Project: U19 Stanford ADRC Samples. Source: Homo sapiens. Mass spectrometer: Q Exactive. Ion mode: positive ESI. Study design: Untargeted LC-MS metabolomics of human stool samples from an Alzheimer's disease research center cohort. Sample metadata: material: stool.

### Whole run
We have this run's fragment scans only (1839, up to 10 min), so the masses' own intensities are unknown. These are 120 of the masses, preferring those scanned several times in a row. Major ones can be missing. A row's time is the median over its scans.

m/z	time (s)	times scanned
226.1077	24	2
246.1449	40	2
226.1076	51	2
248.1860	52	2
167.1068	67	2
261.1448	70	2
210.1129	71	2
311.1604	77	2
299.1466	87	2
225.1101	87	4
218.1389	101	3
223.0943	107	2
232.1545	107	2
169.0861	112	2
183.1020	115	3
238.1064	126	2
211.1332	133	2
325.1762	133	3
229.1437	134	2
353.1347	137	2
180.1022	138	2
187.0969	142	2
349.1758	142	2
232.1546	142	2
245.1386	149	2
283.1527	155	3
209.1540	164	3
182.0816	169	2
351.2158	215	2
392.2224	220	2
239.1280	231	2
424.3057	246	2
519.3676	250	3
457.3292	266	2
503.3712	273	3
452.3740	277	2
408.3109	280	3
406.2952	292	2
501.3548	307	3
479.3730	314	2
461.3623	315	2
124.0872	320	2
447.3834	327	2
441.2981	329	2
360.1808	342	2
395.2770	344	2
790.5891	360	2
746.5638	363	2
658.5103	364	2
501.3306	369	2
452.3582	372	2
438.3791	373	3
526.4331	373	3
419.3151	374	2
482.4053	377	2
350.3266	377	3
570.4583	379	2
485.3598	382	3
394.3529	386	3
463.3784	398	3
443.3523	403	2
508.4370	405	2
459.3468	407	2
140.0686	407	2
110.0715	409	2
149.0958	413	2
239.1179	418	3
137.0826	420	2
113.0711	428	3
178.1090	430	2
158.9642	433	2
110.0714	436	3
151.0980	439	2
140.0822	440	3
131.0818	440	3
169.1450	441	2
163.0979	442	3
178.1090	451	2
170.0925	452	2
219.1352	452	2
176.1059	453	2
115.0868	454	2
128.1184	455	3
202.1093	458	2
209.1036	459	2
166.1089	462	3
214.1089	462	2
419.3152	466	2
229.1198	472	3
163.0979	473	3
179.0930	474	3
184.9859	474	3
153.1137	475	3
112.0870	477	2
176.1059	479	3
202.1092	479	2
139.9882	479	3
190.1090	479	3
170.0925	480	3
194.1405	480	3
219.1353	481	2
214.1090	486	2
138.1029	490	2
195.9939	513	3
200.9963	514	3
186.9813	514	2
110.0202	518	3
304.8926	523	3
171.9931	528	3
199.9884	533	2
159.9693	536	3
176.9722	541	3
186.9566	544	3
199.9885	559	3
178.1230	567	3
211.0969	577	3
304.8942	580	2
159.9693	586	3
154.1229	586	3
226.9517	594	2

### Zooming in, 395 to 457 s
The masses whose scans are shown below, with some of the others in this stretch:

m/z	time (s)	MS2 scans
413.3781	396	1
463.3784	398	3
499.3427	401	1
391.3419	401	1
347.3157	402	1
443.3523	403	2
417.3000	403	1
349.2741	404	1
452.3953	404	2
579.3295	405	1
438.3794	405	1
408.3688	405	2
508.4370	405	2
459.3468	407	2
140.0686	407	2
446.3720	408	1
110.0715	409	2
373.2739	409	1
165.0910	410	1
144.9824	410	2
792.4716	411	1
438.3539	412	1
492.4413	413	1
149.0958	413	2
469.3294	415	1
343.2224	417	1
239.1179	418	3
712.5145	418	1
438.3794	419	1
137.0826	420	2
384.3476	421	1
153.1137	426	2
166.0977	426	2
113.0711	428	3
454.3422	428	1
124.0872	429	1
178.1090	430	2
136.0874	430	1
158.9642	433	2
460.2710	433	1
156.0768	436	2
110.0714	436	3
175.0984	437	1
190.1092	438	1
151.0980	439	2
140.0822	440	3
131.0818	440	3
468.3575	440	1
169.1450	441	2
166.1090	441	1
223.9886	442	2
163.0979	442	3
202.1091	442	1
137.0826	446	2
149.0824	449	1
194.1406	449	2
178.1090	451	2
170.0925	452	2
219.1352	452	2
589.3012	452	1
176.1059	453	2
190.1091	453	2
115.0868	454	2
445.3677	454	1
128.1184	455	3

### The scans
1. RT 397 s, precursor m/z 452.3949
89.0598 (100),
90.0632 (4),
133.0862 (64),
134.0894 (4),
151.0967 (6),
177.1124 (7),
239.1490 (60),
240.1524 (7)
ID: [M+NH4]+ of C24H50O6; probably CCCCCCCCCCCCCCOCCOCCOCCOCCOCCO or a near isomer. Confidence 0.75.
Annotated peaks:
- 239.1490 C10H23O6+
- 151.0967 C6H15O4+

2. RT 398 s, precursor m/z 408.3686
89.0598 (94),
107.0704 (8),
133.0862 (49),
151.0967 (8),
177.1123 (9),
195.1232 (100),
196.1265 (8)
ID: [M+NH4]+ of C22H46O5; a weak lead is 2-[2-[2-(2-tetradecoxyethoxy)ethoxy]ethoxy]ethanol, CCCCCCCCCCCCCCOCCOCCOCCOCCO or something close to it. Confidence 0.64.
Annotated peaks:
- 195.1232 C8H19O5+
- 151.0967 C6H15O4+
- 107.0704 C4H11O3+

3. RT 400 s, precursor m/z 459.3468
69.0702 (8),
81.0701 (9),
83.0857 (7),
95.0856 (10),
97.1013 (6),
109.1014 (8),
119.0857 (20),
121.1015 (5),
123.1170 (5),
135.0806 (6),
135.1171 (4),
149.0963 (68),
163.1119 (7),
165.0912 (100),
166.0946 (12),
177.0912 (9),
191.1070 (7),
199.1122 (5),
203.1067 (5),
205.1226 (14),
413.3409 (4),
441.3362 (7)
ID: Ion formula C29H47O4+; adduct and structure open. Confidence 1.00. Likely class: Prenol lipids.
Annotated peaks:
- 441.3362 C29H45O3+ (loss of H2O)
- 413.3409 C28H45O2+ (loss of CH2O2)
- 205.1226 C13H17O2+
- 203.1067 C13H15O2+
- 199.1122 C14H15O+
- 191.1070 C12H15O2+
- 177.0912 C11H13O2+
- 165.0912 C10H13O2+
- 163.1119 C11H15O+
- 149.0963 C10H13O+
- 135.1171 C10H15+
- 135.0806 C9H11O+
- 123.1170 C9H15+
- 121.1015 C9H13+
- 119.0857 C9H11+
- 109.1014 C8H13+
- 97.1013 C7H13+
- 95.0856 C7H11+
- 83.0857 C6H11+
- 81.0701 C6H9+
- 69.0702 C5H9+

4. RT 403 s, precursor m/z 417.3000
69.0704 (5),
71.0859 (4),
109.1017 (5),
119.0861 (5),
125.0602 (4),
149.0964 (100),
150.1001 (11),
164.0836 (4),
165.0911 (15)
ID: Ion C26H41O4+, likely [M+H]+ of C26H40O4; structure open. Confidence 0.71.
Annotated peaks:
- 165.0911 C10H13O2+
- 149.0964 C10H13O+
- 125.0602 C7H9O2+
- 119.0861 C9H11+
- 109.1017 C8H13+
- 71.0859 C5H11+
- 69.0704 C5H9+
Chance of each structure for C26H40O4 [M+H]+:
- 0.21 Cc1c(C)c2c(c(C)c1OCC(=O)O)CCC(C)(C=CCC(C)CCCC(C)C)O2
- 0.06 CC(=CCCCCC(C)C(=O)O)CCCC1(C)CCc2c(C)c(O)c(C)c(C)c2O1
- 0.05 CC(C)=CCCC(C)=CCOCCOCC1(C)CCc2c(C)c(O)c(C)c(C)c2O1
- 0.68 none of these

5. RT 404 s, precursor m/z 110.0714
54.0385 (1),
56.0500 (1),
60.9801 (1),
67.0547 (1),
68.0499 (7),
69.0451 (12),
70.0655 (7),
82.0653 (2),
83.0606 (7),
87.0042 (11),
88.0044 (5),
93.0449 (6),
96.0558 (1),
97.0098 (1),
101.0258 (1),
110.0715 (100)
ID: Ion formula C5H8N3+; adduct and structure open. Confidence 1.00.
Annotated peaks:
- 110.0715 C5H8N3+ precursor
- 96.0558 C4H6N3+ (loss of CH2)
- 93.0449 C5H5N2+ (loss of NH3)
- 83.0606 C4H7N2+ (loss of HCN)
- 70.0655 C4H8N+ (loss of CN2)
- 69.0451 C3H5N2+ (loss of C2H3N)
- 68.0499 C4H6N+ (loss of CH2N2)
- 56.0500 C3H6N+ (loss of C2H2N2)

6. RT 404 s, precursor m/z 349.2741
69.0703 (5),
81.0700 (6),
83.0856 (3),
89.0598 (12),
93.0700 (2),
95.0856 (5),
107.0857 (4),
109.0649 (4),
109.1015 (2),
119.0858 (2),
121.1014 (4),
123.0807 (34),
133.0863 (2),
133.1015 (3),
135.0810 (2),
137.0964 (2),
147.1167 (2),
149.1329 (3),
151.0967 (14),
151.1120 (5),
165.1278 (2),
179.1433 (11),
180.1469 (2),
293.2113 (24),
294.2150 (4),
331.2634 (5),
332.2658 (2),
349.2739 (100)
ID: Ion C22H37O3+, likely [M+H]+ of C22H36O3; structure open. Confidence 0.83.
Annotated peaks:
- 349.2739 C22H37O3+ precursor
- 331.2634 C22H35O2+ (loss of H2O)
- 293.2113 C18H29O3+ (loss of C4H8)
- 179.1433 C12H19O+ (loss of C10H18O2)
- 165.1278 C11H17O+ (loss of C11H20O2)
- 151.1120 C10H15O+ (loss of C12H22O2)
- 149.1329 C11H17+
- 147.1167 C11H15+
- 137.0964 C9H13O+
- 135.0810 C9H11O+
- 133.1015 C10H13+
- 123.0807 C8H11O+
- 121.1014 C9H13+
- 119.0858 C9H11+
- 109.1015 C8H13+
- 109.0649 C7H9O+
- 107.0857 C8H11+
- 95.0856 C7H11+
- 93.0700 C7H9+
- 83.0856 C6H11+
- 81.0700 C6H9+
- 69.0703 C5H9+
Chance of each structure for C22H36O3 [M+H]+:
- 0.29 12,15-Epoxy-13,14-dimethyleicosa-10,12,14-trienoic acid, CCCCCc1oc(C=CCCCCCCCCC(=O)O)c(C)c1C
- 0.71 none of these

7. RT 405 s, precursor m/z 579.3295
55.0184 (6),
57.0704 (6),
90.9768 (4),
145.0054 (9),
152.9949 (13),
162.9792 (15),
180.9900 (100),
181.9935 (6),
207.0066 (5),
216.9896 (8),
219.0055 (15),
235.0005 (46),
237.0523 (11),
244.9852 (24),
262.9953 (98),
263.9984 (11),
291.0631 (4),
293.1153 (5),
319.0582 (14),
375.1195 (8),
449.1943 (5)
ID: Ion C28H52O10P+, likely [M+H]+ of C28H51O10P; structure open. Confidence 0.86.
Annotated peaks:
- 449.1943 C20H34O9P+ (loss of C8H18O)
- 293.1153 C12H22O6P+
- 291.0631 C11H16O7P+
- 262.9953 C8H8O8P+
- 244.9852 C8H6O7P+
- 237.0523 C8H14O6P+
- 235.0005 C7H8O7P+
- 219.0055 C7H8O6P+
- 216.9896 C7H6O6P+
- 207.0066 C6H8O6P+
- 180.9900 C4H6O6P+
- 162.9792 C4H4O5P+
- 152.9949 C3H6O5P+
- 145.0054 C5H6O3P+
- 57.0704 C4H9+
- 55.0184 C3H3O+
Chance of each structure for C28H51O10P [M+H]+:
- 0.18 CCCCOC(=O)CC(C(=O)OCCCC)P(=O)(OCCCC)C(CC(=O)OCCCC)C(=O)OCCCC (in silico)
- 0.82 none of these

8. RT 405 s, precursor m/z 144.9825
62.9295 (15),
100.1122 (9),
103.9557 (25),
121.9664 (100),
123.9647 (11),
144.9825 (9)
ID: Likely inorganic or metal-containing ion. Confidence 0.80.

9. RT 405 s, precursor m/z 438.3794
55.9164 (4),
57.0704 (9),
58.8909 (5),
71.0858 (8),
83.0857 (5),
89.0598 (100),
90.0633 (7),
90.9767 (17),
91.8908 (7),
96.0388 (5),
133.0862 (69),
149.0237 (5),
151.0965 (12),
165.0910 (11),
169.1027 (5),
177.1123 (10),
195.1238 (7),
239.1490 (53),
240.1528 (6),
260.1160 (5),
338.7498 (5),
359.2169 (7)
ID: Ion C23H52NO6+, likely [M+NH4]+ of C23H48O6; structure open. Confidence 0.88. Likely class: Organooxygen compounds.
Annotated peaks:
- 239.1490 C10H23O6+ (loss of C13H29N)
- 195.1238 C8H19O5+
- 165.0910 C10H13O2+
- 151.0965 C6H15O4+
- 83.0857 C6H11+
- 71.0858 C5H11+
- 57.0704 C4H9+
Chance of each structure for C23H48O6 [M+NH4]+:
- 0.13 2-[2-[2-[2-(2-tridecoxyethoxy)ethoxy]ethoxy]ethoxy]ethanol, CCCCCCCCCCCCCOCCOCCOCCOCCOCCO
- 0.08 CCCCCCCCCCCC(C)OCCOCCOCCOCCOCCO (in silico)
- 0.03 CCCCCCCC(CCCCC)OCCOCCOCCOCCOCCO
- 0.76 none of these

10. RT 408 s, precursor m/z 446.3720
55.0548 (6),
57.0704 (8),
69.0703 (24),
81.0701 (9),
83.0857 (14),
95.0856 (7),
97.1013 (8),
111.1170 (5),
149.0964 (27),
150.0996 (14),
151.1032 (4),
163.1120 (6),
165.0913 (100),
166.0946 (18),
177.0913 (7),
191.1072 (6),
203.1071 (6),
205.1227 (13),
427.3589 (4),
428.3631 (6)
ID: Ion C29H49O3+, likely [M+H]+ of C29H48O3; structure open. What was isolated is the M+1 isotope of that ion. Confidence 0.70.

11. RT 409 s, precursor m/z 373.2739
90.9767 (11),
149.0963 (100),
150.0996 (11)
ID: Ion C24H37O3+, likely [M+H]+ of C24H36O3; structure open. Confidence 0.86.
Annotated peaks:
- 149.0963 C10H13O+

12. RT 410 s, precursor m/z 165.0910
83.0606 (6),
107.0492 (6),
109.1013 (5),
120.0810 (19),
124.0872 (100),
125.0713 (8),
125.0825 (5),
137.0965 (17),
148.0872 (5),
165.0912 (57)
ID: Neutral losses: CO to 137.0965. Low-mass fragments fit 148.0872 C8H10N3+, 137.0965 C9H13O+, 125.0713 C6H9N2O+, 124.0872 C6H10N3+, 120.0810 C8H10N+, 107.0492 C7H7O+. Commonly read as 120.0810 (phenylalanine immonium), though other structures fit.

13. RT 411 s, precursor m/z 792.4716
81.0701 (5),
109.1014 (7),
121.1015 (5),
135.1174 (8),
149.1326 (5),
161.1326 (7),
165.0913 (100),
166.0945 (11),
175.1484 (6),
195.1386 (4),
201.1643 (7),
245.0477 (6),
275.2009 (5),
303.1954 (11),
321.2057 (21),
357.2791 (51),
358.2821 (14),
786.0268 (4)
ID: Low-mass fragments fit 161.1326 C12H17+, 135.1174 C10H15+, 109.1014 C8H13+.

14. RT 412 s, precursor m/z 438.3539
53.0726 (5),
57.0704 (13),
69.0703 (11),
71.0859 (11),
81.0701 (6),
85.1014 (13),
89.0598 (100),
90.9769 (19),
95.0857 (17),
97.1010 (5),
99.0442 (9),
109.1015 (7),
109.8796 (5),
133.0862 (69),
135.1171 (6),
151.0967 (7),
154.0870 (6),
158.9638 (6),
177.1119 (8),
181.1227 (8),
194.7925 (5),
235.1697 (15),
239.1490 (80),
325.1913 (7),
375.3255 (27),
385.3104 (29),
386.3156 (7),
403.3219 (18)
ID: Low-mass fragments fit 154.0870 C8H12NO2+, 151.0967 C6H15O4+, 135.1171 C10H15+, 133.0862 C6H13O3+, 109.1015 C8H13+, 99.0442 C5H7O2+, 97.1010 C7H13+, 95.0857 C7H11+, 89.0598 C4H9O2+, 85.1014 C6H13+, 81.0701 C6H9+, 71.0859 C5H11+, 69.0703 C5H9+, 57.0704 C4H9+. Commonly read as 133.0862 (polyethylene glycol unit), 89.0598 (polyethylene glycol unit), though other structures fit.

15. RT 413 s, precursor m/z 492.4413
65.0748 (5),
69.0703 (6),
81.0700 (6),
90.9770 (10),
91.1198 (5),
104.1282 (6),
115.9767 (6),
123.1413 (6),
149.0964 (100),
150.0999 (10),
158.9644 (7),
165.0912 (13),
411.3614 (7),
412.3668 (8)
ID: Candidate ion formulas, none certain: C31H58NO3+ 0.68. If C31H58NO3+: peaks explained: 411.3614 C29H47O+, 165.0912 C10H13O2+, 149.0964 C10H13O+, 81.0700 C6H9+, 69.0703 C5H9+.

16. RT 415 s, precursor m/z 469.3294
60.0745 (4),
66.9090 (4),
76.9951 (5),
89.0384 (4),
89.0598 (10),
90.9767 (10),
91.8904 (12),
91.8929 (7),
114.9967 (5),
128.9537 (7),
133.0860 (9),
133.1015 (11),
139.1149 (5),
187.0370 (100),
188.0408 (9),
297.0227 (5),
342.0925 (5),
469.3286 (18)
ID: Tentative composition C28H46NaO4+. This spectrum alone may not be enough to confirm it. Confidence 0.58.
Annotated peaks:
- 469.3286 C28H46NaO4+ precursor
- 187.0370 C9H8NaO3+
- 133.1015 C10H13+
- 89.0384 C7H5+

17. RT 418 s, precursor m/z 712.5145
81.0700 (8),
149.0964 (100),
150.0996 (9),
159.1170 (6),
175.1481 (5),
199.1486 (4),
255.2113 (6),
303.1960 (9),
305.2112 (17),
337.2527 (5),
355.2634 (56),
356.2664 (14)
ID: Low-mass fragments fit 159.1170 C12H15+, 149.0964 C10H13O+, 81.0700 C6H9+.

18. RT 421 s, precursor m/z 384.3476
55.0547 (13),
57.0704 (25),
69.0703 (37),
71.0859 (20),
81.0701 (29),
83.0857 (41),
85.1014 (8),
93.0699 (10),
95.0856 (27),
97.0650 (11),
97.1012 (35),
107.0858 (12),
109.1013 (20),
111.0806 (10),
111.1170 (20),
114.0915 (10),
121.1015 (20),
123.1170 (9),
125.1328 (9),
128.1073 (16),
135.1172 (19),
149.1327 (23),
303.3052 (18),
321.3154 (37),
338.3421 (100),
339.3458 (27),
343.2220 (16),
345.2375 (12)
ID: Ion C23H46NO3+, likely [M+H]+ of C23H45NO3; structure open. Confidence 0.98.
Annotated peaks:
- 338.3421 C22H44NO+ (loss of CH2O2)
- 321.3154 C22H41O+ (loss of CH5NO2)
- 303.3052 C22H39+
- 149.1327 C11H17+
- 135.1172 C10H15+
- 128.1073 C7H14NO+
- 125.1328 C9H17+
- 123.1170 C9H15+
- 121.1015 C9H13+
- 114.0915 C6H12NO+
- 111.1170 C8H15+
- 111.0806 C7H11O+
- 109.1013 C8H13+
- 107.0858 C8H11+
- 97.1012 C7H13+
- 97.0650 C6H9O+
- 95.0856 C7H11+
- 93.0699 C7H9+
- 85.1014 C6H13+
- 83.0857 C6H11+
- 81.0701 C6H9+
- 71.0859 C5H11+
- 69.0703 C5H9+
- 57.0704 C4H9+
- 55.0547 C4H7+

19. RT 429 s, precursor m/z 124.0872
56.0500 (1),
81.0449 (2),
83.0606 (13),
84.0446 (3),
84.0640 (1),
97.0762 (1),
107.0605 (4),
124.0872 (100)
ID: Ion formula C6H10N3+; adduct and structure open. Confidence 1.00.
Annotated peaks:
- 124.0872 C6H10N3+ precursor
- 107.0605 C6H7N2+ (loss of NH3)
- 97.0762 C5H9N2+ (loss of HCN)
- 83.0606 C4H7N2+ (loss of C2H3N)
- 81.0449 C4H5N2+ (loss of C2H5N)
- 56.0500 C3H6N+ (loss of C3H4N2)

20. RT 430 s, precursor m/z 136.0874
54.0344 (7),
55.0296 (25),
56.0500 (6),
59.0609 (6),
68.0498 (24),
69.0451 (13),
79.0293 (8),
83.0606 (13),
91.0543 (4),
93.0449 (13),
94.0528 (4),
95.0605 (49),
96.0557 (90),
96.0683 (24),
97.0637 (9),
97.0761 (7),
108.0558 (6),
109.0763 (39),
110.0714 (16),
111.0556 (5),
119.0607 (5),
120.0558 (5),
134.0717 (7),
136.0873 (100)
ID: Ion formula C7H10N3+; adduct and structure open. Confidence 0.94.
Annotated peaks:
- 136.0873 C7H10N3+ precursor
- 120.0558 C6H6N3+ (loss of CH4)
- 119.0607 C7H7N2+ (loss of NH3)
- 110.0714 C5H8N3+ (loss of C2H2)
- 109.0763 C6H9N2+ (loss of HCN)
- 108.0558 C5H6N3+ (loss of C2H4)
- 97.0761 C5H9N2+ (loss of C2HN)
- 96.0557 C4H6N3+ (loss of C3H4)
- 95.0605 C5H7N2+ (loss of C2H3N)
- 93.0449 C5H5N2+ (loss of C2H5N)
- 83.0606 C4H7N2+ (loss of C3H3N)
- 79.0293 C4H3N2+ (loss of C3H7N)
- 69.0451 C3H5N2+ (loss of C4H5N)
- 68.0498 C4H6N+ (loss of C3H4N2)
- 59.0609 C2H7N2+ (loss of C5H3N)
- 56.0500 C3H6N+ (loss of C4H4N2)
- 55.0296 C2H3N2+ (loss of C5H7N)
- 54.0344 C3H4N+ (loss of C4H6N2)

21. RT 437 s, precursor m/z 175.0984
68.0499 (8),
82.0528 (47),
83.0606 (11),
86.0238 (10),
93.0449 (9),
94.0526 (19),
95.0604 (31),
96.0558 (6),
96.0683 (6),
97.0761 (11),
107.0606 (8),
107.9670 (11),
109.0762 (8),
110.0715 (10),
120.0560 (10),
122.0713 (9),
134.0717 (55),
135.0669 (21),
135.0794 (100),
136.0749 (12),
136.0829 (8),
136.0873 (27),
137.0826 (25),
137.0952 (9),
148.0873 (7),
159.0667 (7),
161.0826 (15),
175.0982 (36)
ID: Ion formula C9H11N4+; adduct and structure open. Confidence 1.00.
Annotated peaks:
- 175.0982 C9H11N4+ precursor
- 161.0826 C8H9N4+ (loss of CH2)
- 159.0667 C8H7N4+ (loss of CH4)
- 148.0873 C8H10N3+ (loss of HCN)
- 137.0826 C6H9N4+ (loss of C3H2)
- 136.0873 C7H10N3+ (loss of C2HN)
- 136.0749 C6H8N4+•
- 135.0794 C7H9N3+•
- 135.0669 C6H7N4+ (loss of C3H4)
- 134.0717 C7H8N3+ (loss of C2H3N)
- 122.0713 C6H8N3+ (loss of C3H3N)
- 120.0560 C6H6N3+ (loss of C3H5N)
- 110.0715 C5H8N3+ (loss of C4H3N)
- 109.0762 C6H9N2+ (loss of C3H2N2)
- 107.0606 C6H7N2+ (loss of C3H4N2)
- 97.0761 C5H9N2+ (loss of C4H2N2)
- 95.0604 C5H7N2+ (loss of C4H4N2)
- 94.0526 C5H6N2+•
- 93.0449 C5H5N2+ (loss of C4H6N2)
- 83.0606 C4H7N2+ (loss of C5H4N2)
- 68.0499 C4H6N+ (loss of C5H5N3)

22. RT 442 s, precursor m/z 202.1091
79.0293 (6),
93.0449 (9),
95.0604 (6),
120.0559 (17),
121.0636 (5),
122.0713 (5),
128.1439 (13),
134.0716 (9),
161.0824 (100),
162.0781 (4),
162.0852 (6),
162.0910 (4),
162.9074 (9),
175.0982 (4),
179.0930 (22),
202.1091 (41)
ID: Ion formula C10H12N5+; adduct and structure open. Confidence 0.98.
Annotated peaks:
- 202.1091 C10H12N5+ precursor
- 175.0982 C9H11N4+ (loss of HCN)
- 162.0781 C7H8N5+ (loss of C3H4)
- 161.0824 C8H9N4+ (loss of C2H3N)
- 134.0716 C7H8N3+ (loss of C3H4N2)
- 122.0713 C6H8N3+ (loss of C4H4N2)
- 120.0559 C6H6N3+ (loss of C4H6N2)
- 95.0604 C5H7N2+ (loss of C5H5N3)
- 93.0449 C5H5N2+ (loss of C5H7N3)
- 79.0293 C4H3N2+ (loss of C6H9N3)

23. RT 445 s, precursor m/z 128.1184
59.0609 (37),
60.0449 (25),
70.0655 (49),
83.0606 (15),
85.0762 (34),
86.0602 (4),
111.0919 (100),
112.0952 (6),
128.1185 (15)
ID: Ion formula C6H14N3+; adduct and structure open. Confidence 1.00.
Annotated peaks:
- 128.1185 C6H14N3+ precursor
- 111.0919 C6H11N2+ (loss of NH3)
- 85.0762 C4H9N2+ (loss of C2H5N)
- 83.0606 C4H7N2+ (loss of C2H7N)
- 70.0655 C4H8N+ (loss of C2H6N2)
- 59.0609 C2H7N2+ (loss of C4H7N)
Chance of each structure for C6H13N3 [M+H]+:
- 0.10 2-(2-methyl-4,5-dihydroimidazol-1-yl)ethanamine, CC1=NCCN1CCN
- 0.90 none of these

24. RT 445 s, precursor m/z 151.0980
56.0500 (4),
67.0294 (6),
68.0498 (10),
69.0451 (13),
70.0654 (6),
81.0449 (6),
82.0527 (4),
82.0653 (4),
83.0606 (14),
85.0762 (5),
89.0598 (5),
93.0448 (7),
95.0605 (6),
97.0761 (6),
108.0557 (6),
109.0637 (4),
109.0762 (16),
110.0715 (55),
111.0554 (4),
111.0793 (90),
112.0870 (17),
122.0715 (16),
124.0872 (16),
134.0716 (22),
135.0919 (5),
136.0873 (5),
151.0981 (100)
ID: Ion formula C7H11N4+; adduct and structure open. Confidence 0.99.
Annotated peaks:
- 151.0981 C7H11N4+ precursor
- 134.0716 C7H8N3+ (loss of NH3)
- 124.0872 C6H10N3+ (loss of HCN)
- 122.0715 C6H8N3+ (loss of CH3N)
- 112.0870 C5H10N3+ (loss of C2HN)
- 110.0715 C5H8N3+ (loss of C2H3N)
- 109.0762 C6H9N2+ (loss of CH2N2)
- 108.0557 C5H6N3+ (loss of C2H5N)
- 97.0761 C5H9N2+ (loss of C2H2N2)
- 95.0605 C5H7N2+ (loss of C2H4N2)
- 93.0448 C5H5N2+ (loss of C2H6N2)
- 85.0762 C4H9N2+ (loss of C3H2N2)
- 83.0606 C4H7N2+ (loss of C3H4N2)
- 82.0653 C5H8N+ (loss of C2H3N3)
- 81.0449 C4H5N2+ (loss of C3H6N2)
- 70.0654 C4H8N+ (loss of C3H3N3)
- 69.0451 C3H5N2+ (loss of C4H6N2)
- 68.0498 C4H6N+ (loss of C3H5N3)
- 67.0294 C3H3N2+ (loss of C4H8N2)
- 56.0500 C3H6N+ (loss of C4H5N3)

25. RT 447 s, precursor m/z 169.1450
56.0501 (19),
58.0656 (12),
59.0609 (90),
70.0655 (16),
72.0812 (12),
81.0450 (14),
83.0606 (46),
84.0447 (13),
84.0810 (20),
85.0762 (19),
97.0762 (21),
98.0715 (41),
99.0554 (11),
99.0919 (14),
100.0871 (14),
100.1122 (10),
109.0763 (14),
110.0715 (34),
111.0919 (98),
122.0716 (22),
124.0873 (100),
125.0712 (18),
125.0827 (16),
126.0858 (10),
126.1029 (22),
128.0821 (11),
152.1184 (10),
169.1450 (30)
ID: Ion formula C8H17N4+; adduct and structure open. Confidence 0.99.
Annotated peaks:
- 169.1450 C8H17N4+ precursor
- 152.1184 C8H14N3+ (loss of NH3)
- 126.1029 C6H12N3+ (loss of C2H5N)
- 125.0827 C5H9N4+ (loss of C3H8)
- 124.0873 C6H10N3+ (loss of C2H7N)
- 111.0919 C6H11N2+ (loss of C2H6N2)
- 110.0715 C5H8N3+ (loss of C3H9N)
- 109.0763 C6H9N2+ (loss of C2H8N2)
- 100.1122 C6H14N+ (loss of C2H3N3)
- 100.0871 C4H10N3+ (loss of C4H7N)
- 99.0919 C5H11N2+ (loss of C3H6N2)
- 98.0715 C4H8N3+ (loss of C4H9N)
- 97.0762 C5H9N2+ (loss of C3H8N2)
- 85.0762 C4H9N2+ (loss of C4H8N2)
- 84.0810 C5H10N+ (loss of C3H7N3)
- 83.0606 C4H7N2+ (loss of C4H10N2)
- 81.0450 C4H5N2+ (loss of C4H12N2)
- 72.0812 C4H10N+ (loss of C4H7N3)
- 70.0655 C4H8N+ (loss of C4H9N3)
- 59.0609 C2H7N2+ (loss of C6H10N2)
- 58.0656 C3H8N+ (loss of C5H9N3)
- 56.0501 C3H6N+ (loss of C5H11N3)

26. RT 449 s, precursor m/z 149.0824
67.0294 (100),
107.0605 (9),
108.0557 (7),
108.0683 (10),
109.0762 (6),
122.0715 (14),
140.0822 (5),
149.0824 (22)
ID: Ion formula C7H9N4+; adduct and structure open. Confidence 1.00.
Annotated peaks:
- 149.0824 C7H9N4+ precursor
- 122.0715 C6H8N3+ (loss of HCN)
- 109.0762 C6H9N2+ (loss of CN2)
- 108.0683 C6H8N2+•
- 108.0557 C5H6N3+ (loss of C2H3N)
- 107.0605 C6H7N2+ (loss of CH2N2)
- 67.0294 C3H3N2+ (loss of C4H6N2)

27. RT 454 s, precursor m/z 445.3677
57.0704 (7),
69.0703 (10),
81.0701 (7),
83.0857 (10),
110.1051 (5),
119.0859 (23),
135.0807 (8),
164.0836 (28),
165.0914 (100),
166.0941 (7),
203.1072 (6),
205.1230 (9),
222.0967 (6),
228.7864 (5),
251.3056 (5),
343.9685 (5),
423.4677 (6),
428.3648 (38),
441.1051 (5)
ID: Ion C29H49O3+, likely [M+H]+ of C29H48O3; structure open. Confidence 0.83.
Annotated peaks:
- 428.3648 C29H48O2+•
- 205.1230 C13H17O2+
- 203.1072 C13H15O2+
- 165.0914 C10H13O2+
- 164.0836 C10H12O2+•
- 135.0807 C9H11O+
- 119.0859 C9H11+
- 83.0857 C6H11+
- 81.0701 C6H9+
- 69.0703 C5H9+
- 57.0704 C4H9+
Chance of each structure for C29H48O3 [M+H]+:
- 0.17 Cc1c(C)c2c(c(C)c1O)CC(=O)C(C)(CCCC(C)CCCC(C)CCCC(C)C)O2
- 0.06 Cc1c(C)c2c(c(C)c1O)CCC(C)(CCCC(C)CCCC(C)CCCC1(C)CO1)O2 (in silico)
- 0.77 none of these

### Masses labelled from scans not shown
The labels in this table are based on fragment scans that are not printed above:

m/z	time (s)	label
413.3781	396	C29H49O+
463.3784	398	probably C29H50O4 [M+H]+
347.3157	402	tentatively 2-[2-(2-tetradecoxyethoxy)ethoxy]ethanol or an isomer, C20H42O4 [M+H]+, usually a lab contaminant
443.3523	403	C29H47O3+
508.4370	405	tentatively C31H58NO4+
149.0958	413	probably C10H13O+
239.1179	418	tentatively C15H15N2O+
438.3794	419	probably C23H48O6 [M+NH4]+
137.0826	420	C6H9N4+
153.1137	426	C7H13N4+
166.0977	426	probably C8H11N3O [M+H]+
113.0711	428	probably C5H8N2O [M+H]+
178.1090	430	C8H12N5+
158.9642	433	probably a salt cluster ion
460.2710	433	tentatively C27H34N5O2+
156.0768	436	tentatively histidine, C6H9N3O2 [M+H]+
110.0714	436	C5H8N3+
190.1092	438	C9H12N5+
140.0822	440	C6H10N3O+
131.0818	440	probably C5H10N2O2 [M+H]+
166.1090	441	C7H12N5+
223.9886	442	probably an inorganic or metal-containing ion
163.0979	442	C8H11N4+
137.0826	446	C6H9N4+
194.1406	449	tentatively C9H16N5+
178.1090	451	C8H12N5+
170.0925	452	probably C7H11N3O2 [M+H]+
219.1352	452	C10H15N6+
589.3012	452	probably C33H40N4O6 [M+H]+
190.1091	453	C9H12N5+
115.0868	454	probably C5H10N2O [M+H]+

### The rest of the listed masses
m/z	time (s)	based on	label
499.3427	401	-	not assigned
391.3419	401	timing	probably [M+H]+ of the molecule that gives 408.3688 (C22H46O5), usually a lab contaminant
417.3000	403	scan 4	probably C26H40O4 [M+H]+
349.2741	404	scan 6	probably C22H36O3 [M+H]+
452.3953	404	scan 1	likely CCCCCCCCCCCCCCOCCOCCOCCOCCOCCO or an isomer, C24H50O6 [M+NH4]+, usually a lab contaminant
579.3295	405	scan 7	probably C28H51O10P [M+H]+
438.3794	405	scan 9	probably C23H48O6 [M+NH4]+, in a PEG-type series, so probably a contaminant
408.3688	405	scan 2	tentatively 2-[2-[2-(2-tetradecoxyethoxy)ethoxy]ethoxy]ethanol or an isomer, C22H46O5 [M+NH4]+, usually a lab contaminant
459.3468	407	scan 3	C29H47O4+
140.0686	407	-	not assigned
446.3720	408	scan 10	perhaps an isotope peak of C29H49O3+
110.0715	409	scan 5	C5H8N3+
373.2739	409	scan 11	probably C24H36O3 [M+H]+
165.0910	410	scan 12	not assigned
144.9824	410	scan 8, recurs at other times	probably an inorganic or metal-containing ion (perhaps background, or a peak's tail)
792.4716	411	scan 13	not assigned
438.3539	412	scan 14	not assigned
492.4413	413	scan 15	not assigned
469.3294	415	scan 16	tentatively C28H46NaO4+
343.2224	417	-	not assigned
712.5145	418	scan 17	not assigned
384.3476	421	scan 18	probably C23H45NO3 [M+H]+
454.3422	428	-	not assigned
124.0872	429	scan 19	C6H10N3+
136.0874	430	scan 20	C7H10N3+
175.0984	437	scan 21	C9H11N4+
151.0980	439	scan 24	C7H11N4+
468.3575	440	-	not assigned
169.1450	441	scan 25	C8H17N4+
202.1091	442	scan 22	C10H12N5+
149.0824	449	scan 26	C7H9N4+
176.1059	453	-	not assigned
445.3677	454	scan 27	probably C29H48O3 [M+H]+
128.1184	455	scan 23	C6H14N3+

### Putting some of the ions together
- At 405 s, 2 masses probably come from one molecule, tentatively 2-[2-[2-(2-tetradecoxyethoxy)ethoxy]ethoxy]ethanol or an isomer (C22H46O5), usually a lab contaminant: 408.3688 [M+NH4]+ and 391.3419 [M+H]+.